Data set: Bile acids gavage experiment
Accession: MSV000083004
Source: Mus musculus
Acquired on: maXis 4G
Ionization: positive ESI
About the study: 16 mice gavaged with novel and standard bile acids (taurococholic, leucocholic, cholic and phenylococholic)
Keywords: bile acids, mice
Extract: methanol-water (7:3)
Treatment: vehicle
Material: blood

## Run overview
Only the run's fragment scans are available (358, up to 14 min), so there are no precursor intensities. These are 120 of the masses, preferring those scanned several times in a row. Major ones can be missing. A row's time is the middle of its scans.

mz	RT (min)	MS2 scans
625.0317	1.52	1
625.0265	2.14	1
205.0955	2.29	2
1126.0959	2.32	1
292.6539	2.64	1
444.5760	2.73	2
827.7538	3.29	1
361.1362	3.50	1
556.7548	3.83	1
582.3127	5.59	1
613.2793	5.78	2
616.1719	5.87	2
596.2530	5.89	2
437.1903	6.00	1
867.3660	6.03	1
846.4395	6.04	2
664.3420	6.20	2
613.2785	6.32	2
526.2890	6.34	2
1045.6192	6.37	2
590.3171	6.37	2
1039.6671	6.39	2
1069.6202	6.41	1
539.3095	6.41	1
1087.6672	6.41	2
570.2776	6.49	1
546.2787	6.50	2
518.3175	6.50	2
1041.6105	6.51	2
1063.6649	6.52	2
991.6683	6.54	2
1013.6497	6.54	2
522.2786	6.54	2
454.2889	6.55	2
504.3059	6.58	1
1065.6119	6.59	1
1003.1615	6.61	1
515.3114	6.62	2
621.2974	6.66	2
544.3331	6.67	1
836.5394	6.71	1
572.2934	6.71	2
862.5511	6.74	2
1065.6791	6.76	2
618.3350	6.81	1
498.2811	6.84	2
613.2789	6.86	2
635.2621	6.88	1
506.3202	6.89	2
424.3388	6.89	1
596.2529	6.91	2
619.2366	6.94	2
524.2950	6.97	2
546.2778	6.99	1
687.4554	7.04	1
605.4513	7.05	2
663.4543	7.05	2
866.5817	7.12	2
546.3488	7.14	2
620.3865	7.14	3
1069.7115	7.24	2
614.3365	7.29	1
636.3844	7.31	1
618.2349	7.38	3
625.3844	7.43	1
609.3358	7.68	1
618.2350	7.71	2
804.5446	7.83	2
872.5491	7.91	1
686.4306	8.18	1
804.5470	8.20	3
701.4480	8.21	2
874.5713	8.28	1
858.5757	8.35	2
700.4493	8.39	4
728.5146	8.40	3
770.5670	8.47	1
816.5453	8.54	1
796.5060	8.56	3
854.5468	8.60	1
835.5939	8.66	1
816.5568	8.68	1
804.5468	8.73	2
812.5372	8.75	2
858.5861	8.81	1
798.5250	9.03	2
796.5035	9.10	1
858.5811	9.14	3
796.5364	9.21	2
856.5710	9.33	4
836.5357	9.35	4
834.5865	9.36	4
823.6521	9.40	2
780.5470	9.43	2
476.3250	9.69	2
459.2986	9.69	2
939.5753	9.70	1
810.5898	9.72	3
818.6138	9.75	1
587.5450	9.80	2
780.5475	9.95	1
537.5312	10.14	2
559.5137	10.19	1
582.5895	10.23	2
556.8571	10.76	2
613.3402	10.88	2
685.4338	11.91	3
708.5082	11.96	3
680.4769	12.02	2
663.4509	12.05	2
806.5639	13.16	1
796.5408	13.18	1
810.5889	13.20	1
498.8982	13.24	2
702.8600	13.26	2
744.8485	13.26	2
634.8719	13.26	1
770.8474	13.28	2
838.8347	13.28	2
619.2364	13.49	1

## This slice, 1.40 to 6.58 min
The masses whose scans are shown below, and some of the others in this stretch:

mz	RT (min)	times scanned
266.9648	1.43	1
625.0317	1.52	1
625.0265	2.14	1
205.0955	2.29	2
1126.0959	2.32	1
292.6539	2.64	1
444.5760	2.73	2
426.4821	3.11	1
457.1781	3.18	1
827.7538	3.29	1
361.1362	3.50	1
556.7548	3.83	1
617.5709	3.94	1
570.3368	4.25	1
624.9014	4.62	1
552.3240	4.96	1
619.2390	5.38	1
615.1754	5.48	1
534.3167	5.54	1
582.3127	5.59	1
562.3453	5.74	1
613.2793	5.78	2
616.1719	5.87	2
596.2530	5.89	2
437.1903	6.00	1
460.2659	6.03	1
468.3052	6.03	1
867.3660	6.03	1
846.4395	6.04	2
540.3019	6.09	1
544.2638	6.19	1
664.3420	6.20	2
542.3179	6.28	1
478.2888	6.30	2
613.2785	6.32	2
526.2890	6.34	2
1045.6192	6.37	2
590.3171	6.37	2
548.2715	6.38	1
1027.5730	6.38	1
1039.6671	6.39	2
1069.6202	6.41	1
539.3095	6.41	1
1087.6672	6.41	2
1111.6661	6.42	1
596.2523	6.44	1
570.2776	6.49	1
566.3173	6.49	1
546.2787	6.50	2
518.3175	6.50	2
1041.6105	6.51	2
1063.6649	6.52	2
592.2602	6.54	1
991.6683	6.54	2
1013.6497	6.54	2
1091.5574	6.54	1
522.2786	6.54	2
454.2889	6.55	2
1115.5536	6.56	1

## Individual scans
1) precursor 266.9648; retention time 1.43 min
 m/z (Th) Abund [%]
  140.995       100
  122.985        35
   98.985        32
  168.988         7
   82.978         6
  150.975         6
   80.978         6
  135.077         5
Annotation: Likely formula C3H8O10P2 ([M+H]+, ion C3H9O10P2+). (p = 0.85).
Ranked candidates for C3H8O10P2 [M+H]+:
  1,3-Bisphosphoglyceric acid, O=C(OP(=O)(O)O)C(O)COP(=O)(O)O 0.49
  2,3-Bisphosphoglyceric acid, O=C(O)C(COP(=O)(O)O)OP(=O)(O)O 0.12
  phosphono 3-hydroxy-2-phosphonooxypropanoate, O=C(OP(=O)(O)O)C(CO)OP(=O)(O)O 0.08
  O=C(O)C(O)COP(=O)(O)OP(=O)(O)O 0.04
  none of these 0.27
Peak formulas, by exact mass:
  140.995 = C2H6O5P+
  122.985 = C2H4O4P+
  98.985 = H4O4P+

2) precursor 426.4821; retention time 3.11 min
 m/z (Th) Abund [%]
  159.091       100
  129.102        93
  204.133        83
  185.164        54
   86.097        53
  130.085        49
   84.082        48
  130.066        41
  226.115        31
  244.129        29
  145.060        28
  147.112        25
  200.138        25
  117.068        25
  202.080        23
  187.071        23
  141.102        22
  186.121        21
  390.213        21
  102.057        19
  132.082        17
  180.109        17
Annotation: Small ions: 147.112 C6H15N2O2+, 145.060 C5H9N2O3+, 132.082 C9H10N+, 130.066 C9H8N+, 86.097 C5H12N+, 84.082 C5H10N+.

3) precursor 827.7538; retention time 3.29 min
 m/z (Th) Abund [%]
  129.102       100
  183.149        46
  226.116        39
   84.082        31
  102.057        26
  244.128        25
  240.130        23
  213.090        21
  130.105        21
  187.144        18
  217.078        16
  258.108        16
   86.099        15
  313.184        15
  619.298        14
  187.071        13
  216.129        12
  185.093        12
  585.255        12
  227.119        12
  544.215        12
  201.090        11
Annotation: Small ions: 84.082 C5H10N+.

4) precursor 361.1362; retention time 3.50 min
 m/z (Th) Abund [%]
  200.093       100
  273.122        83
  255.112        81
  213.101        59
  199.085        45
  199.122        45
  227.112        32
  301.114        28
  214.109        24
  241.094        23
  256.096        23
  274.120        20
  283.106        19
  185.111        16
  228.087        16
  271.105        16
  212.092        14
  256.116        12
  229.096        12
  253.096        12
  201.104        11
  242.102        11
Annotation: Best ion formula, uncertain: C18H21N2O6+. (p = 0.69).
Peak formulas, by exact mass:
  274.120 = C16H18O4+•
  273.122 = C15H17N2O3+ (loss of C3H4O3)
  271.105 = C12H17NO6+•
  256.096 = C15H14NO3+
  255.112 = C15H15N2O2+
  253.096 = C15H13N2O2+
  242.102 = C11H16NO5+
  241.094 = C11H15NO5+•
  229.096 = C13H13N2O2+
  228.087 = C10H14NO5+
  214.109 = C10H16NO4+
  213.101 = C10H15NO4+•
  212.092 = C10H14NO4+
  201.104 = C12H13N2O+
  200.093 = C9H14NO4+
  199.122 = C13H15N2+
  199.085 = C9H13NO4+•

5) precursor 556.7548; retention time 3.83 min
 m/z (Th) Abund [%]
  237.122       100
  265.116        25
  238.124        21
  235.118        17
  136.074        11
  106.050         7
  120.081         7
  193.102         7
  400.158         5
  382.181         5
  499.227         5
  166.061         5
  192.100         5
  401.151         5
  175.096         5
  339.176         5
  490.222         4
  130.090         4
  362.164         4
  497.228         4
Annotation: Small ions: 120.081 C8H10N+, 106.050 C3H8NO3+.

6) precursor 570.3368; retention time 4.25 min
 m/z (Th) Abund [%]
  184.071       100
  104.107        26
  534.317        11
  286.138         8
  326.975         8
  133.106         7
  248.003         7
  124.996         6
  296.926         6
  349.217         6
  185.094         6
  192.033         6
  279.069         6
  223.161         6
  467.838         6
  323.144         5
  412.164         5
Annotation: Ion formula C26H53NO10P+; adduct and structure open. A better scan would help confirm this.

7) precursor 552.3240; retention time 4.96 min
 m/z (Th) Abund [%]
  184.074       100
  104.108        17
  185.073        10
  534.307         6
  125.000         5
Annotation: A weak lead: LPC 18:2;O2, C26H50NO9P, [M+H]+. (p = 0.87).
Peak formulas, by exact mass:
  125.000 = C2H6O4P+
  104.108 = C5H14NO+

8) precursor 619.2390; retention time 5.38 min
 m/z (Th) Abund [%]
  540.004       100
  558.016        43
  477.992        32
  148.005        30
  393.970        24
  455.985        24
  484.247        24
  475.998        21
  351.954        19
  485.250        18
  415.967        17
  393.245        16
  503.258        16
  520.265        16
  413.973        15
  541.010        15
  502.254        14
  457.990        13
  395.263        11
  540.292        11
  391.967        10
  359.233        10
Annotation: Best ion formula, uncertain: C26H45NNaO10S2+. The selected precursor is its M+1 isotope peak.

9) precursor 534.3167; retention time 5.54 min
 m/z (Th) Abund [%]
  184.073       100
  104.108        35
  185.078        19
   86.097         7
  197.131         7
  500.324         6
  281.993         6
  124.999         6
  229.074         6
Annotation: Likely the lipid PC 18:2 (C26H48NO8P, [M+H]+). (p = 0.85).
Peak formulas, by exact mass:
  124.999 = C2H6O4P+
  104.108 = C5H14NO+
  86.097 = C5H12N+

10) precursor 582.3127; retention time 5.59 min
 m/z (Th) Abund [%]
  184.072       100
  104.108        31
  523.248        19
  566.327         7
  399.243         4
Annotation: Ion formula C28H50NNaO8P+; adduct and structure open. (p = 0.97). Likely class: Glycerophospholipids. Another ion of the same compound would help confirm this.
Peak formulas, by exact mass:
  523.248 = C25H41NaO8P+ (loss of C3H9N)
  104.108 = C5H14NO+

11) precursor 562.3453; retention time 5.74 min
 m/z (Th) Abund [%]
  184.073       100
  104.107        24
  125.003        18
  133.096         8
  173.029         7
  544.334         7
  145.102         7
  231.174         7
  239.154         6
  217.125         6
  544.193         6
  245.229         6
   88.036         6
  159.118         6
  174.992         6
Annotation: A weak lead: PC 20:2, C28H52NO8P, [M+H]+. (p = 0.67).
Peak formulas, by exact mass:
  231.174 = C16H23O+
  145.102 = C11H13+
  104.107 = C5H14NO+

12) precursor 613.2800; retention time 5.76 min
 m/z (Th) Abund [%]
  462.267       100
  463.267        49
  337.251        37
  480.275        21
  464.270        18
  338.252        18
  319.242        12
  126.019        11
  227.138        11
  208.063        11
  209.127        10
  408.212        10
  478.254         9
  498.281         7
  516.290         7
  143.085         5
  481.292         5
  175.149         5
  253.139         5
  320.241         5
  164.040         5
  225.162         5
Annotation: [M+NH4]+ of C26H45NO10S2; a weak lead is 3-Sulfocholyltaurine, CC(CCC(=O)NCCS(=O)(=O)O)C1CCC2C3C(O)CC4CC(OS(=O)(=O)O)CCC4(C)C3CC(O)C12C or something close to it. (p = 0.52). Likely class: Steroids and steroid derivatives.
Ranked candidates for C26H45NO10S2 [M+NH4]+:
  3-Sulfocholyltaurine, CC(CCC(=O)NCCS(=O)(=O)O)C1CCC2C3C(O)CC4CC(OS(=O)(=O)O)CCC4(C)C3CC(O)C12C 0.16
  CC(CCC(=O)NCCS(=O)(=O)O)C1CCC2C3C(OS(=O)(=O)O)CC4CC(O)CCC4(C)C3CC(O)C12C 0.14
  CC(CCC(=O)NCCS(=O)(=O)O)C1CCC2C3C(O)CC4CC(O)CCC4(C)C3CC(OS(=O)(=O)O)C12C (in silico) 0.03
  none of these 0.67
Peak formulas, by exact mass:
  320.241 = C20H34NS+
  227.138 = C11H19N2O3+
  208.063 = C7H14NO4S+
  175.149 = C13H19+
  143.085 = C11H11+
  126.019 = C5H4NO3+

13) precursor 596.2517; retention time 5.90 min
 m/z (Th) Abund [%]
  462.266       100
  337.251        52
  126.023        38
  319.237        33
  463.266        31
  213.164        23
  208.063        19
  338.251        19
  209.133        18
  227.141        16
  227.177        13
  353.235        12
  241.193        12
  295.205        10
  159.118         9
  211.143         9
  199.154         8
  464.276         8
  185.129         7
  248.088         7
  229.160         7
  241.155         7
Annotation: [M+H]+ of C26H45NO10S2; a weak lead is 3-Sulfocholyltaurine, CC(CCC(=O)NCCS(=O)(=O)O)C1CCC2C3C(O)CC4CC(OS(=O)(=O)O)CCC4(C)C3CC(O)C12C or something close to it. (p = 0.52). Likely class: Steroids and steroid derivatives.
Ranked candidates for C26H45NO10S2 [M+H]+:
  3-Sulfocholyltaurine, CC(CCC(=O)NCCS(=O)(=O)O)C1CCC2C3C(O)CC4CC(OS(=O)(=O)O)CCC4(C)C3CC(O)C12C 0.40
  CC(CCC(=O)NCCS(=O)(=O)O)C1CCC2C3C(OS(=O)(=O)O)CC4CC(O)CCC4(C)C3CC(O)C12C 0.13
  CC(CCC(=O)NCCS(=O)(=O)O)C1CCC2C3C(OS(=O)(=O)O)C(O)C4CC(O)CCC4(C)C3CCC12C 0.06
  none of these 0.41
Peak formulas, by exact mass:
  337.251 = C24H33O+
  295.205 = C21H27O+
  229.160 = C16H21O+
  213.164 = C16H21+
  209.133 = C16H17+
  208.063 = C7H14NO4S+
  159.118 = C12H15+
  126.023 = C2H8NO3S+

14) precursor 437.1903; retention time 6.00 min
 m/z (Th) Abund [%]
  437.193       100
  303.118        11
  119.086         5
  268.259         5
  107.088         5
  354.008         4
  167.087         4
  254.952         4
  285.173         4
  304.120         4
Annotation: Best ion formula, uncertain: C24H30NaO6+. A better scan would help confirm this.

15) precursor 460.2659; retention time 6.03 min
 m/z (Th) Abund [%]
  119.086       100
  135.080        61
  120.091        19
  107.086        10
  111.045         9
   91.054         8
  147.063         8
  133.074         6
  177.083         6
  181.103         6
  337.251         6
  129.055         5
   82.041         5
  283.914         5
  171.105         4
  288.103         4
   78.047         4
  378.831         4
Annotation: Best ion formula, uncertain: C26H38NO6+. A better scan would help confirm this. (p = 0.70).
Peak formulas, by exact mass:
  337.251 = C24H33O+
  181.103 = C14H13+
  135.080 = C9H11O+
  129.055 = C6H9O3+
  119.086 = C9H11+
  111.045 = C6H7O2+
  107.086 = C8H11+
  91.054 = C7H7+

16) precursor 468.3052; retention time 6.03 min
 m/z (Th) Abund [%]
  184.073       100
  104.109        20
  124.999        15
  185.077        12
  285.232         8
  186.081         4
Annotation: Ion formula C22H47NO7P+; adduct and structure open. (p = 0.97) Likely class: Glycerophospholipids. A better scan would help confirm this.

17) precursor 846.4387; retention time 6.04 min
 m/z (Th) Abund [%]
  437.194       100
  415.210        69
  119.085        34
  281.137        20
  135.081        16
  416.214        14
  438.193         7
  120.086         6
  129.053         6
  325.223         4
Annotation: Best ion formula, uncertain: C48H64NO12+. Another ion of the same compound would help confirm this. (p = 0.68).
Peak formulas, by exact mass:
  438.193 = C25H28NO6+
  415.210 = C24H31O6+
  325.223 = C15H33O7+
  281.137 = C15H21O5+
  135.081 = C9H11O+
  119.085 = C9H11+

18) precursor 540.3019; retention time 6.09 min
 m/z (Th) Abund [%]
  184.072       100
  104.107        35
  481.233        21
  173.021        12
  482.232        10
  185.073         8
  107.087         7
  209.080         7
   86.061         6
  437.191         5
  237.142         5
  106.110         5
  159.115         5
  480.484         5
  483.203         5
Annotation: Best ion formula, uncertain: C26H48NNaO7P+. (p = 0.74). Likely class: Glycerophospholipids.
Peak formulas, by exact mass:
  482.232 = C22H38NNaO7P+ (loss of C4H10)
  481.233 = C23H39NaO7P+ (loss of C3H9N)
  104.107 = C5H14NO+
  86.061 = C4H8NO+

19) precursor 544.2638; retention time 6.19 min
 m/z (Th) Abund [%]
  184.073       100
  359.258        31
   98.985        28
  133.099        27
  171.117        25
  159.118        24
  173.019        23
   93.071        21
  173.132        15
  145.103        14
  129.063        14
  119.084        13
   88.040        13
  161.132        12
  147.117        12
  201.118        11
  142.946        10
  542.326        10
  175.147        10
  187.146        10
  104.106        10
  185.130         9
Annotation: A weak lead: LPS 20:5, C26H42NO9P, [M+H]+. (p = 0.58).
Peak formulas, by exact mass:
  359.258 = C23H35O3+
  175.147 = C13H19+
  173.132 = C13H17+
  171.117 = C13H15+
  161.132 = C12H17+
  147.117 = C11H15+
  104.106 = C5H14NO+
  98.985 = H4O4P+
  93.071 = C7H9+
  88.040 = C3H6NO2+

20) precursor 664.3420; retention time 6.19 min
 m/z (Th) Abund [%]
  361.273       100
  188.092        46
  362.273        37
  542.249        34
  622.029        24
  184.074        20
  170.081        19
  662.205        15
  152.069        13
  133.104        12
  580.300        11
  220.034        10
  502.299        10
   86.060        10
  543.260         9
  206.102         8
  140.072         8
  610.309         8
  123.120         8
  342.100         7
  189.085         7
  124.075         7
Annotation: Likely formula C31H54NO12P ([M+H]+, ion C31H55NO12P+). A better scan would help confirm this. (p = 0.74).
Ranked candidates for C31H54NO12P [M+H]+:
  CCCCCC=CCC=CCC=CCC=CCCCC(=O)OC(CO)COP(=O)(O)OCCNCC1(O)OCC(O)C(O)C1O (in silico) 0.09
  CCCCCC=CCC=CCC=CCC=CCCCC(=O)OCC(O)COP(=O)(O)OCCNCC1(O)OCC(O)C(O)C1O (in silico) 0.05
  none of these 0.86
Peak formulas, by exact mass:
  543.260 = C23H44O12P+
  361.273 = C23H37O3+
  342.100 = C18H16NO6+
  206.102 = C8H16NO5+
  188.092 = C8H14NO4+
  170.081 = C8H12NO3+
  124.075 = C7H10NO+
  86.060 = C4H8NO+

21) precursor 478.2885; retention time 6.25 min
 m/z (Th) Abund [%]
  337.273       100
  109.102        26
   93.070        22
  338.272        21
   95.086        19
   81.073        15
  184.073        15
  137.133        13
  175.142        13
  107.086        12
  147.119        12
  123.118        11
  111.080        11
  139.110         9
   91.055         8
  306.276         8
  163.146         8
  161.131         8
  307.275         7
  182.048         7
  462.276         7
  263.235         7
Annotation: Ion formula C23H45NO7P+; adduct and structure open. (p = 0.99). Likely class: Glycerophospholipids.
Peak formulas, by exact mass:
  337.273 = C21H37O3+
  137.133 = C10H17+
  111.080 = C7H11O+
  109.102 = C8H13+
  107.086 = C8H11+
  95.086 = C7H11+
  93.070 = C7H9+
  91.055 = C7H7+

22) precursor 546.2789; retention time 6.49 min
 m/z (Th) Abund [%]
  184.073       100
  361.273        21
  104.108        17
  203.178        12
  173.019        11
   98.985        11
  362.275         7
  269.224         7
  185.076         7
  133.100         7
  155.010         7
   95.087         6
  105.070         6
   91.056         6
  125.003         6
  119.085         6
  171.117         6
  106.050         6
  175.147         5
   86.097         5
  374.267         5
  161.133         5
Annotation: Likely formula C26H44NO9P ([M+H]+, ion C26H45NO9P+). (p = 0.93). Likely class: Glycerophospholipids.
Peak formulas, by exact mass:
  361.273 = C23H37O3+
  171.117 = C13H15+
  161.133 = C12H17+
  155.010 = C3H8O5P+
  119.085 = C9H11+
  106.050 = C3H8NO3+
  105.070 = C8H9+
  98.985 = H4O4P+
  95.087 = C7H11+
  86.097 = C5H12N+

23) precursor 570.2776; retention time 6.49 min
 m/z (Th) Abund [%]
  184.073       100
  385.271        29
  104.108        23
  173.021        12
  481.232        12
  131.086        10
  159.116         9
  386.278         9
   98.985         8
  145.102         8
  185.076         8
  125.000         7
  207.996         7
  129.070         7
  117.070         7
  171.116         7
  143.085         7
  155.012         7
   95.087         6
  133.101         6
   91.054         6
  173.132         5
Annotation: Likely the lipid LPS 22:6 (C28H44NO9P, [M+H]+). (p = 0.80).
Peak formulas, by exact mass:
  173.132 = C13H17+
  173.021 = C3H10O6P+
  159.116 = C12H15+
  155.012 = C3H8O5P+
  145.102 = C11H13+
  143.085 = C11H11+
  133.101 = C10H13+
  131.086 = C10H11+
  129.070 = C10H9+
  125.000 = C2H6O4P+
  117.070 = C9H9+
  104.108 = C5H14NO+
  98.985 = H4O4P+
  91.054 = C7H7+

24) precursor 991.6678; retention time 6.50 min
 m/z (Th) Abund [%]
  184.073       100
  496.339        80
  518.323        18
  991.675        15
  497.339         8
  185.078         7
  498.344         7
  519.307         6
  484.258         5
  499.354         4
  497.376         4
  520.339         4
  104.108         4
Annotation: Ion formula C48H101N2O14P2+; adduct and structure open. (p = 0.98). Likely class: Glycerophospholipids.
Peak formulas, by exact mass:
  991.675 = C48H101N2O14P2+ (precursor)
  104.108 = C5H14NO+

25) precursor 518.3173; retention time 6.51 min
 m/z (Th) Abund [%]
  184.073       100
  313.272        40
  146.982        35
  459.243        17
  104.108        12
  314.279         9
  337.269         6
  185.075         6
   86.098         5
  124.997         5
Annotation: Ion formula C24H50NNaO7P+; adduct and structure open. (p = 1.00). Likely class: Glycerophospholipids.
Peak formulas, by exact mass:
  313.272 = C19H37O3+
  146.982 = C2H5NaO4P+
  104.108 = C5H14NO+
  86.098 = C5H12N+

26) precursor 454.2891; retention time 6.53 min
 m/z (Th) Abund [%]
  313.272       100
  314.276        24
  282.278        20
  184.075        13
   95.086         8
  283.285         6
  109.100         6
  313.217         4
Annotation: Ion formula C21H45NO7P+; adduct and structure open. (p = 1.00). Likely class: Glycerophospholipids.
Peak formulas, by exact mass:
  313.272 = C19H37O3+
  313.217 = C14H34O5P+
  282.278 = C18H36NO+
  95.086 = C7H11+

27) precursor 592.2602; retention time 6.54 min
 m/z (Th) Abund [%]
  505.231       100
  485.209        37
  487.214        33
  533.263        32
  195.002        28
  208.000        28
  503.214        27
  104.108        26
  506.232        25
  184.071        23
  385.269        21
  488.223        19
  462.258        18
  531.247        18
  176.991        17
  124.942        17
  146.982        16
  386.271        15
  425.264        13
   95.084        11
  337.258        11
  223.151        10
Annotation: Comes out with scan 23, and together they fit one molecule, C28H44NO9P, as [M+H]+ there and [M+Na]+ here. A weak lead: LPS 22:6, C28H44NO9P, [M+Na]+. (p = 0.61).
Peak formulas, by exact mass:
  533.263 = C27H43NaO7P+ (loss of CHNO2)
  531.247 = C27H41NaO7P+ (loss of CH3NO2)
  505.231 = C25H39NaO7P+ (loss of C3H5NO2)
  487.214 = C26H34NO6P+•
  337.258 = C17H37O6+
  195.002 = C3H9NaO6P+
  146.982 = C2H5NaO4P+
  104.108 = C5H14NO+

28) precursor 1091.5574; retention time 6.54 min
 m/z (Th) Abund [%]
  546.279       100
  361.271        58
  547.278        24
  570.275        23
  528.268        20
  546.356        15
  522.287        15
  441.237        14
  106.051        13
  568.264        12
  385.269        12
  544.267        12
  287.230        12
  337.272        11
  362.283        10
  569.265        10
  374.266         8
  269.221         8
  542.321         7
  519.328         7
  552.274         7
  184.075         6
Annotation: Appears at about the same time as scan 22, and the two masses fit one molecule, C26H44NO9P, as [M+H]+ there and [2M+H]+ here. So this ion is probably C52H89N2O18P2+.

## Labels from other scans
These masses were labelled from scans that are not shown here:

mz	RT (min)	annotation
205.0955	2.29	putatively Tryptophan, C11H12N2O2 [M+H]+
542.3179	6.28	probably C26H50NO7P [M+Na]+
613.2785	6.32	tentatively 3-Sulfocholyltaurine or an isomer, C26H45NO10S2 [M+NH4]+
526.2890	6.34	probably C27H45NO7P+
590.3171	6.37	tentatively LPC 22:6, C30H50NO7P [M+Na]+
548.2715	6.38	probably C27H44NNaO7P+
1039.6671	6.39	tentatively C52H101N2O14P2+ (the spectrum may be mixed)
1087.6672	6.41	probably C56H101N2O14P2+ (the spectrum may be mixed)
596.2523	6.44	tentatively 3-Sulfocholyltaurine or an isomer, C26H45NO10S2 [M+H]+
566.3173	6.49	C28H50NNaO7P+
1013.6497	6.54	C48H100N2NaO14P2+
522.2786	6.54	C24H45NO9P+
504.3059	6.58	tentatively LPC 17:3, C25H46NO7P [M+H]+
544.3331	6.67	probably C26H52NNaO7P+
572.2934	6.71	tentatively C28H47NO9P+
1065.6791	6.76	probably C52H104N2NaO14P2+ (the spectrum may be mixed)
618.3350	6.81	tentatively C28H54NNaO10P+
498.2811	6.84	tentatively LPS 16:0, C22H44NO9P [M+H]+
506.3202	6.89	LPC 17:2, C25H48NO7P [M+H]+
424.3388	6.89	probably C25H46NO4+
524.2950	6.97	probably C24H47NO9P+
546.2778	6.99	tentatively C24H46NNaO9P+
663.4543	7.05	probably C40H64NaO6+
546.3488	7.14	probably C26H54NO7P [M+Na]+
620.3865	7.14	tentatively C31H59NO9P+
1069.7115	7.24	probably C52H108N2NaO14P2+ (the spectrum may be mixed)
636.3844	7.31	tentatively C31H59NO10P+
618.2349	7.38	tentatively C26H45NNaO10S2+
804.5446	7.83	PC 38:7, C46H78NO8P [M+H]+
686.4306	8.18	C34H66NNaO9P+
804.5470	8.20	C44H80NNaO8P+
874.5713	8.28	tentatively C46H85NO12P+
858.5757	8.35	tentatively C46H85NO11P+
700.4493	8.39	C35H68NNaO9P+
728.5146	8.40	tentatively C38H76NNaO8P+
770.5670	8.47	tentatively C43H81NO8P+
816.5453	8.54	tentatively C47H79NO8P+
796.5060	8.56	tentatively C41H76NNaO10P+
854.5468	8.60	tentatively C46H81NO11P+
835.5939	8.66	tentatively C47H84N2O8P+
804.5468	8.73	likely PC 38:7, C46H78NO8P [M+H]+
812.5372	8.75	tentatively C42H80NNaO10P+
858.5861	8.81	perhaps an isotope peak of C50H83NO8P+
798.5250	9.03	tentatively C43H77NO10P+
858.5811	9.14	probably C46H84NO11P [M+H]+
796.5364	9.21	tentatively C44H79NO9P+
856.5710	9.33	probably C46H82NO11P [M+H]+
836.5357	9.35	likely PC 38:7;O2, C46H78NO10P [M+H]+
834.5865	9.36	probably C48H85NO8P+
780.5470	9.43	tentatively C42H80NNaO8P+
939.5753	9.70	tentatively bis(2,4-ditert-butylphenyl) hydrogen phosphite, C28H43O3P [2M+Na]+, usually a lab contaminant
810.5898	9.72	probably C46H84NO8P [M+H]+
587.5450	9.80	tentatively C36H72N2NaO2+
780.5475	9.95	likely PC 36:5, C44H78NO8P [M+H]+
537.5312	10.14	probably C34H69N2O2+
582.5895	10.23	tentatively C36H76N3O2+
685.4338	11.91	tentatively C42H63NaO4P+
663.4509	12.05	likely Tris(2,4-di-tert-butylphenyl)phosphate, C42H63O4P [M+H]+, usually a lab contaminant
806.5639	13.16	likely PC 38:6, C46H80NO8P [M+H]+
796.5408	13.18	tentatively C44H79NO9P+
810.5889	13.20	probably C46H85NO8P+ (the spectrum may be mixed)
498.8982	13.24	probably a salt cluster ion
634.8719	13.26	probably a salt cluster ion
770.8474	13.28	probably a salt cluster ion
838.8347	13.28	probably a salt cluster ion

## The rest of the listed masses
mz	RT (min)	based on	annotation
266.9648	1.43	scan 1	probably C3H8O10P2 [M+H]+
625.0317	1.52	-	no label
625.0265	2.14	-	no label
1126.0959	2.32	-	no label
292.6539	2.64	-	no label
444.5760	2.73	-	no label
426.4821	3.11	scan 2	no label
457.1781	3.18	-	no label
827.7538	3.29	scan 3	no label
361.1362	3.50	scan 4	tentatively C18H21N2O6+
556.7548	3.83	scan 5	no label
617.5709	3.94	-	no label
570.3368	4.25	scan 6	probably C26H53NO10P+
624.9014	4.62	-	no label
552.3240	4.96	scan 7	tentatively LPC 18:2;O2, C26H50NO9P [M+H]+
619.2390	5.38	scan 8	perhaps an isotope peak of C26H45NNaO10S2+
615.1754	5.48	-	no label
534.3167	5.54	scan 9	likely PC 18:2, C26H48NO8P [M+H]+
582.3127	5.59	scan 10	probably C28H50NNaO8P+
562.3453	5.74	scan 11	tentatively PC 20:2, C28H52NO8P [M+H]+
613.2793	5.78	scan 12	tentatively 3-Sulfocholyltaurine or an isomer, C26H45NO10S2 [M+NH4]+
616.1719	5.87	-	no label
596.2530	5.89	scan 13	tentatively 3-Sulfocholyltaurine or an isomer, C26H45NO10S2 [M+H]+
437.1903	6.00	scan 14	tentatively C24H30NaO6+
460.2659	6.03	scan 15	tentatively C26H38NO6+
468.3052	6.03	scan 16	probably C22H47NO7P+
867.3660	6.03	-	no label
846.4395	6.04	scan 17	tentatively C48H64NO12+
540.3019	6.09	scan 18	tentatively C26H48NNaO7P+
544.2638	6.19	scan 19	tentatively LPS 20:5, C26H42NO9P [M+H]+
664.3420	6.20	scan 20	probably C31H54NO12P [M+H]+
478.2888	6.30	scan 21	C23H45NO7P+
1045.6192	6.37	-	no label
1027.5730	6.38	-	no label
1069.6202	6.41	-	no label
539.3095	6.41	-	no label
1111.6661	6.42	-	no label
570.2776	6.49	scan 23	likely LPS 22:6, C28H44NO9P [M+H]+
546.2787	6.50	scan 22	probably C26H44NO9P [M+H]+
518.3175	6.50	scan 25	C24H50NNaO7P+
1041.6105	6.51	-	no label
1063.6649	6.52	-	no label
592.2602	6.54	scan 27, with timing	probably [M+Na]+ of the molecule that gives 570.2776 (likely LPS 22:6)
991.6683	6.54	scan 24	C48H101N2O14P2+
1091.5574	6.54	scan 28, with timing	probably [2M+H]+ of the molecule that gives 546.2787 (C26H44NO9P)
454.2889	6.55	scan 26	C21H45NO7P+
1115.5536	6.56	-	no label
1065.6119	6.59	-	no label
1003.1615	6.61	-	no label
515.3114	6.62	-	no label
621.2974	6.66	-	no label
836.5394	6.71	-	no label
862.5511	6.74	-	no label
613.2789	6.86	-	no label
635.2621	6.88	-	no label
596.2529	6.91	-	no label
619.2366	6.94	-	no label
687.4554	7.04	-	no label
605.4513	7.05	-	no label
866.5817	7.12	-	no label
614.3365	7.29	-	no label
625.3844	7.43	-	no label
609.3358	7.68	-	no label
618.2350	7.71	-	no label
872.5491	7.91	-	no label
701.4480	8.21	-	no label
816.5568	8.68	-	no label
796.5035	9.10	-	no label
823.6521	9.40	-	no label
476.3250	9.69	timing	probably [M+NH4]+ of the molecule that gives 939.5753 (C28H43O3P), usually a lab contaminant
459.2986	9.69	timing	probably [M+H]+ of the molecule that gives 939.5753 (C28H43O3P), usually a lab contaminant
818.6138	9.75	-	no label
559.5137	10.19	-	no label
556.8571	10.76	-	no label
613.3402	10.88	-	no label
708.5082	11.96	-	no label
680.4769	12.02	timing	probably [M+NH4]+ of the molecule that gives 663.4509 (likely Tris(2,4-di-tert-butylphenyl)phosphate), usually a lab contaminant
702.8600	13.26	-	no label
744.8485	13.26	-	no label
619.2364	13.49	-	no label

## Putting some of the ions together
- At 6.49 min, 2 masses probably come from one molecule, likely LPS 22:6 (C28H44NO9P): 570.2776 [M+H]+ and 592.2602 [M+Na]+.
- At 6.50 min, 2 masses probably come from one molecule, C26H44NO9P: 546.2787 [M+H]+ and 1091.5574 [2M+H]+.
- At 9.70 min, 3 masses probably come from one molecule, tentatively bis(2,4-ditert-butylphenyl) hydrogen phosphite (C28H43O3P), usually a lab contaminant: 939.5753 [2M+Na]+, 459.2986 [M+H]+ and 476.3250 [M+NH4]+.
- At 12.05 min, 2 masses probably come from one molecule, likely Tris(2,4-di-tert-butylphenyl)phosphate (C42H63O4P), usually a lab contaminant: 663.4509 [M+H]+ and 680.4769 [M+NH4]+.